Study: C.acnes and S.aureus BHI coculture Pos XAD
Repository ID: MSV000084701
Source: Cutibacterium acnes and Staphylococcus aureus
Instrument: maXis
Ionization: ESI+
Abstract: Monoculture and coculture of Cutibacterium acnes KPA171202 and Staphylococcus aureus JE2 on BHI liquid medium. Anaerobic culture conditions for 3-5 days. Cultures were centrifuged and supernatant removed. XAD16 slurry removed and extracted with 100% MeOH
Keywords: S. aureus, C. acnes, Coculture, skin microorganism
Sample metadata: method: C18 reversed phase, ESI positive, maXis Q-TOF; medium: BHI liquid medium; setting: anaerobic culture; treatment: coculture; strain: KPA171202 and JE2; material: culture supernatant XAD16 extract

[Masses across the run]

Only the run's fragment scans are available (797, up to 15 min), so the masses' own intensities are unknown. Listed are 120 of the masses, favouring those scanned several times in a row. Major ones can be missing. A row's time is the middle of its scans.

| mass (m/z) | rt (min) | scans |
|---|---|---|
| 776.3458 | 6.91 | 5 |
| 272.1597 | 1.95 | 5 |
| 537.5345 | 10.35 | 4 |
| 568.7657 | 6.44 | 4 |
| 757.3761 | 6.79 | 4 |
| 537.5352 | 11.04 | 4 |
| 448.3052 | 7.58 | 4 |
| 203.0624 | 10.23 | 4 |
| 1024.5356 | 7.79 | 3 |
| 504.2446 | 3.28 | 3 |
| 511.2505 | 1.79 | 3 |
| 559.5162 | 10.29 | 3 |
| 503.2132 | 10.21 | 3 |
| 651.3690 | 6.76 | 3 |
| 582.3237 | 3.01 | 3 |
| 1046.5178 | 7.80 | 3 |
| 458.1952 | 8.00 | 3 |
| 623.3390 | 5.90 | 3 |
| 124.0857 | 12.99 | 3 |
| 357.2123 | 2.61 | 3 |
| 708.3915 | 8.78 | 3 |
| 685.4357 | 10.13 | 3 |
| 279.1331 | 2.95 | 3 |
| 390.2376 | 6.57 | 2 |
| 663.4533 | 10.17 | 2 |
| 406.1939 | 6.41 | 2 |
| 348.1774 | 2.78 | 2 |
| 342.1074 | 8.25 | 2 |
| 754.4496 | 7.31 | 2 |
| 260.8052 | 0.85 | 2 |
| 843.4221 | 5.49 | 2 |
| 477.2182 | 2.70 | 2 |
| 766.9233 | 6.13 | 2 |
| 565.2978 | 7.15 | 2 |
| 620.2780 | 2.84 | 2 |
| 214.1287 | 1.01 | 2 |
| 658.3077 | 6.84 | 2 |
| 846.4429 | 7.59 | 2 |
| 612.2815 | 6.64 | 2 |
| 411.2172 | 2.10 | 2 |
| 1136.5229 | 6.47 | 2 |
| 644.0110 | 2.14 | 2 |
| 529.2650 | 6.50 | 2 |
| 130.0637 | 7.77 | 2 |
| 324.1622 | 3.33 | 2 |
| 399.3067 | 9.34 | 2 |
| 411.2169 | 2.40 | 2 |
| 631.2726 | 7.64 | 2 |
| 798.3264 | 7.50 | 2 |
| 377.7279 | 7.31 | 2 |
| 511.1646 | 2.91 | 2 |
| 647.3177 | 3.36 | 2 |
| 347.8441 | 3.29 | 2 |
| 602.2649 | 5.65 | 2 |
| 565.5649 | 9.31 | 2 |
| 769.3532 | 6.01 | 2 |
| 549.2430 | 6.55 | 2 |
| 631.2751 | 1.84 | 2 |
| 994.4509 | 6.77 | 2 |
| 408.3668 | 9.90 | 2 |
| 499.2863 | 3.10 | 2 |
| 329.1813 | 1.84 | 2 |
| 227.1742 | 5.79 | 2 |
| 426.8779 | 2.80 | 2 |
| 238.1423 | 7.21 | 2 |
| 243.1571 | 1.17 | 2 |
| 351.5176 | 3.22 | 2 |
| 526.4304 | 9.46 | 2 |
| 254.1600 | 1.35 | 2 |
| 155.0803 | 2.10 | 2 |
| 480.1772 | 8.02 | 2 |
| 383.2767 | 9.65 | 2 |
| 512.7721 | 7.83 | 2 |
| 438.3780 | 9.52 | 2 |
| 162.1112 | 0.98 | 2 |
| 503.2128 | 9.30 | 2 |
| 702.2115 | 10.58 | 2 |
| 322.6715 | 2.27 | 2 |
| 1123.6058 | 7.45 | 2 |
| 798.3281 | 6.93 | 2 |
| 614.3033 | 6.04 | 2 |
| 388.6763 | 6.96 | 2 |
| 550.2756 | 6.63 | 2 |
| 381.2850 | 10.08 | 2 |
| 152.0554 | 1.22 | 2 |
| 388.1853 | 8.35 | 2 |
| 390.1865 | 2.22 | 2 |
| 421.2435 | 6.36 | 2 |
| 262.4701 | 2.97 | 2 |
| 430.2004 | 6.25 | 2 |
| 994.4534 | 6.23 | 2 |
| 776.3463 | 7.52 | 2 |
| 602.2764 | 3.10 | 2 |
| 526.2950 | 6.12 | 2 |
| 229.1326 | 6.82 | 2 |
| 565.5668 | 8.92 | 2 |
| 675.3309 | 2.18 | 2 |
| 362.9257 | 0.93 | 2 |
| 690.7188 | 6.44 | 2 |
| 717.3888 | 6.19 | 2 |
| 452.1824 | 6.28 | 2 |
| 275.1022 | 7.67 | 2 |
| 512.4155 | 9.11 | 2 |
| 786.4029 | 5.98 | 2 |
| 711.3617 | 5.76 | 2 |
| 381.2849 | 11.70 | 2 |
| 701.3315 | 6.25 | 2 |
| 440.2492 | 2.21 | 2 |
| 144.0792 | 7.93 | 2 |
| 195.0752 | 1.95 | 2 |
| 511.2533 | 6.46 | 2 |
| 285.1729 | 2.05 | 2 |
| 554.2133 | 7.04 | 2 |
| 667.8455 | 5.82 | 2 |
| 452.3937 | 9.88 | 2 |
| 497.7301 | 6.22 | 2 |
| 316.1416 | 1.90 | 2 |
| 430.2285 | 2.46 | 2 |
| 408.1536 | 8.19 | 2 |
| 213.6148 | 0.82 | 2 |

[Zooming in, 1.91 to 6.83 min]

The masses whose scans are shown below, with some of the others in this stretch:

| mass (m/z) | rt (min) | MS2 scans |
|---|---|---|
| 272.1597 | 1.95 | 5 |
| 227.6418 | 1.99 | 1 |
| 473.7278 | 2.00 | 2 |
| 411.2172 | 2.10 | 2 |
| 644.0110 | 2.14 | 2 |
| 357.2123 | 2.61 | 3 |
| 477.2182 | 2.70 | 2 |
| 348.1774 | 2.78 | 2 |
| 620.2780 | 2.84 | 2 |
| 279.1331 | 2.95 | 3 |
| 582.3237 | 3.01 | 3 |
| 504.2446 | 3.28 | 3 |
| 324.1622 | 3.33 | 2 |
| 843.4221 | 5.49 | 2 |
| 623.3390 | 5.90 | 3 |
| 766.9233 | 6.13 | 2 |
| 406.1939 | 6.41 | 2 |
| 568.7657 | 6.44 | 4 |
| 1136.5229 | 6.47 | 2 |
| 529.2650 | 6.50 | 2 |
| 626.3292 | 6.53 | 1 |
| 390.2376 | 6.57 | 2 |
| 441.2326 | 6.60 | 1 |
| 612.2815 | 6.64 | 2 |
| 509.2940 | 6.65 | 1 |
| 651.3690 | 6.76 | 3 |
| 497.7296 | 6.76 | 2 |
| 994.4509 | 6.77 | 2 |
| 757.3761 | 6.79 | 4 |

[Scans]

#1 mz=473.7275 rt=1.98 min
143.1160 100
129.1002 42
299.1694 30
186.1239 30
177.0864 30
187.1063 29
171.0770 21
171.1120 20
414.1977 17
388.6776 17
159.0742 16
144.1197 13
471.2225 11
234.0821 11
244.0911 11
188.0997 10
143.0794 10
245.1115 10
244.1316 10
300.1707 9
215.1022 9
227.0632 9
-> Formula: undetermined. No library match.

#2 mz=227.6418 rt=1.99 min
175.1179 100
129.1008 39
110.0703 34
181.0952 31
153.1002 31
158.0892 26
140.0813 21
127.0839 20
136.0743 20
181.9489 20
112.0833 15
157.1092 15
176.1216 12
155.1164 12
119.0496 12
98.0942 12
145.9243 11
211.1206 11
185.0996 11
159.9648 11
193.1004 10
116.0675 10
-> Formula: undetermined. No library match.

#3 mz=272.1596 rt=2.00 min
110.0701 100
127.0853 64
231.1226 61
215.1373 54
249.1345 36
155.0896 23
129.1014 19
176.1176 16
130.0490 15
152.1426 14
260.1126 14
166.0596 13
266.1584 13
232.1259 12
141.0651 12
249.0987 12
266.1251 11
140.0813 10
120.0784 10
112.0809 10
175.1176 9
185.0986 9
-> Ion C12H22N3O4+, likely [M+H]+ of C12H21N3O4; structure open.
Peak formulas, by exact mass:
110.0701 = C5H8N3+ loss of C7H14O4
127.0853 = C6H11N2O+ loss of C6H11NO3
129.1014 = C6H13N2O+ loss of C6H9NO3
130.0490 = C5H8NO3+ loss of C7H14N2O
140.0813 = C6H10N3O+ loss of C6H12O3
141.0651 = C6H9N2O2+ loss of C6H13NO2
152.1426 = C10H18N+ loss of C2H4N2O4
176.1176 = C10H14N3+
215.1373 = C10H19N2O3+ loss of C2H3NO
Ranked candidates for C12H21N3O4 [M+H]+:
0.29 Gly-Pro-Val, CC(C)C(NC(=O)C1CCCN1C(=O)CN)C(=O)O
0.71 something else

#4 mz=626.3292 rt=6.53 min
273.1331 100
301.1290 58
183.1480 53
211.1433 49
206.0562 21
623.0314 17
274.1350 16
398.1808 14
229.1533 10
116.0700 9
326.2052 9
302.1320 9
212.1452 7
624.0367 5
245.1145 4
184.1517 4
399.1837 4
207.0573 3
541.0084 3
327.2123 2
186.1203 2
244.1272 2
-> Ion C31H44N7O7+, likely [M+H]+ of C31H43N7O7; structure open.
Peak formulas, by exact mass:
116.0700 = C5H10NO2+
183.1480 = C10H19N2O+
206.0562 = C9H8N3O3+
211.1433 = C11H19N2O2+
229.1533 = C11H21N2O3+
245.1145 = C11H13N6O+
326.2052 = C16H28N3O4+
398.1808 = C20H24N5O4+

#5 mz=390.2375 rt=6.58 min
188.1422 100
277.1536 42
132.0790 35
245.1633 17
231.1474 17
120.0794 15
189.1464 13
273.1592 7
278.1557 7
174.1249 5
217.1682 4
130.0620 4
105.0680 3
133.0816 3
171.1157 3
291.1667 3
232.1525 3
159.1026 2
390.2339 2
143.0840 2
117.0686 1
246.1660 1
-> Best ion formula, uncertain: C21H32N3O4+.
Peak formulas, by exact mass:
120.0794 = C8H10N+
188.1422 = C13H18N+
217.1682 = C14H21N2+ loss of C7H11NO4
231.1474 = C14H19N2O+ loss of C7H13NO3
245.1633 = C15H21N2O+ loss of C6H11NO3
273.1592 = C16H21N2O2+ loss of C5H11NO2
277.1536 = C15H21N2O3+ loss of C6H11NO
390.2339 = C21H32N3O4+ precursor

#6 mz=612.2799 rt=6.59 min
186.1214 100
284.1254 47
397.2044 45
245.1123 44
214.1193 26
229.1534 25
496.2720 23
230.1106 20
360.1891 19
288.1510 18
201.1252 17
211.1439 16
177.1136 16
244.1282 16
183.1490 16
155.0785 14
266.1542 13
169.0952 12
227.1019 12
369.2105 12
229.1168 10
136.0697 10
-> Formula: undetermined. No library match.

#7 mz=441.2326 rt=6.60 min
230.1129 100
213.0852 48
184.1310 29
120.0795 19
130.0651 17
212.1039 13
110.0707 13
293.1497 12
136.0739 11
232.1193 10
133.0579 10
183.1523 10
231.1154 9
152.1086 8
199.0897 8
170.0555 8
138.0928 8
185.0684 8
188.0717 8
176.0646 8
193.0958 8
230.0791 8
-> Fragments with one fitting formula: 130.0651 C9H8N+, 110.0707 C5H8N3+. Formula: undetermined. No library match.

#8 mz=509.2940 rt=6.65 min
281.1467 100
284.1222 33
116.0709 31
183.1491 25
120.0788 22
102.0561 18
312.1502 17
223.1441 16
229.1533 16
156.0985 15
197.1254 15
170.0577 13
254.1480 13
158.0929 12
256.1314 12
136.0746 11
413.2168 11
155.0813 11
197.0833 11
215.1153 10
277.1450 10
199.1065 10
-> Fragments with one fitting formula: 116.0709 C5H10NO2+. Formula: undetermined. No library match.

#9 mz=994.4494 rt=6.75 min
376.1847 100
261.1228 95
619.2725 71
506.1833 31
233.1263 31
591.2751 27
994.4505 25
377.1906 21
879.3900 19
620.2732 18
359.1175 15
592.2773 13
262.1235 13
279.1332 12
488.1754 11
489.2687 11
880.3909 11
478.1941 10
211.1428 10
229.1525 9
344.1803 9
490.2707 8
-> Best ion formula, uncertain: C47H64N9O15+.
Peak formulas, by exact mass:
211.1428 = C11H19N2O2+
261.1228 = C14H17N2O3+
994.4505 = C47H64N9O15+ precursor

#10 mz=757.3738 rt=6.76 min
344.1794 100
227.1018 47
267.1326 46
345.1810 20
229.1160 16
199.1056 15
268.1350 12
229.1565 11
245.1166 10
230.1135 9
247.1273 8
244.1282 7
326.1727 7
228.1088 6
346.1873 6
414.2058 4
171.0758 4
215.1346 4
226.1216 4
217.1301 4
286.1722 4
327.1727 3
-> Best ion formula, uncertain: C37H53N6O11+.
Peak formulas, by exact mass:
171.0758 = C7H11N2O3+
199.1056 = C7H13N5O2+•
228.1088 = C8H14N5O3+
229.1160 = C8H15N5O3+•
230.1135 = C9H16N3O4+
244.1282 = C10H18N3O4+
245.1166 = C15H17O3+
247.1273 = C10H19N2O5+
267.1326 = C13H19N2O4+
344.1794 = C15H26N3O6+

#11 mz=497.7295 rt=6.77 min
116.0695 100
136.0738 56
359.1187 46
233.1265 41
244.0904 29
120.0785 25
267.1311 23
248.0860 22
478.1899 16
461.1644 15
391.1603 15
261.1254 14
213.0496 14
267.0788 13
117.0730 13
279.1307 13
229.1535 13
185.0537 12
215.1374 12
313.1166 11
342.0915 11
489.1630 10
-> Fragments with one fitting formula: 116.0695 C5H10NO2+. Formula: undetermined. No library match.

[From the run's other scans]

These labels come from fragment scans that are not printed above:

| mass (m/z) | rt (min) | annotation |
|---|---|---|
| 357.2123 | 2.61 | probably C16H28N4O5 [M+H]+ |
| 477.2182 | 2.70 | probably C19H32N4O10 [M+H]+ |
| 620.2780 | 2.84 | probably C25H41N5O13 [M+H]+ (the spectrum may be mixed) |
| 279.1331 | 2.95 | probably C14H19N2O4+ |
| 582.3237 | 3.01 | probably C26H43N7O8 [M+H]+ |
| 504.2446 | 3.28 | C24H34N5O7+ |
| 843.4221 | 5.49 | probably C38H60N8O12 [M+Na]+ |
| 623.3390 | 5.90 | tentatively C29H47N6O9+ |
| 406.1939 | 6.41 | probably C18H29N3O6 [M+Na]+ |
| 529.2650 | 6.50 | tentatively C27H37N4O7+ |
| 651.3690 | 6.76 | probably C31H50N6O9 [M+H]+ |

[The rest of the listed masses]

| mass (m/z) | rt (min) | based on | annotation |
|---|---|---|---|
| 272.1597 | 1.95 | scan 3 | probably C12H21N3O4 [M+H]+ |
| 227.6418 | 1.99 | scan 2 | unlabelled |
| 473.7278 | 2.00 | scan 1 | unlabelled |
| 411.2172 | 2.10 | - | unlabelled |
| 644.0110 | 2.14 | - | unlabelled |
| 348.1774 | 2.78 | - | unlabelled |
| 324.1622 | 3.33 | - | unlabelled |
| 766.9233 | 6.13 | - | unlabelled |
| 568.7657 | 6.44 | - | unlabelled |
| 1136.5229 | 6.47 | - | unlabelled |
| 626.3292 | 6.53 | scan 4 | probably C31H43N7O7 [M+H]+ |
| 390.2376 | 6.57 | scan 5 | tentatively C21H32N3O4+ |
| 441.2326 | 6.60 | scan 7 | unlabelled |
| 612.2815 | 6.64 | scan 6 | unlabelled |
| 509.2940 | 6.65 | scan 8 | unlabelled |
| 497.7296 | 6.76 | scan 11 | unlabelled |
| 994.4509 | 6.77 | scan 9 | tentatively C47H64N9O15+ |
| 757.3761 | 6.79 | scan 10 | tentatively C37H53N6O11+ |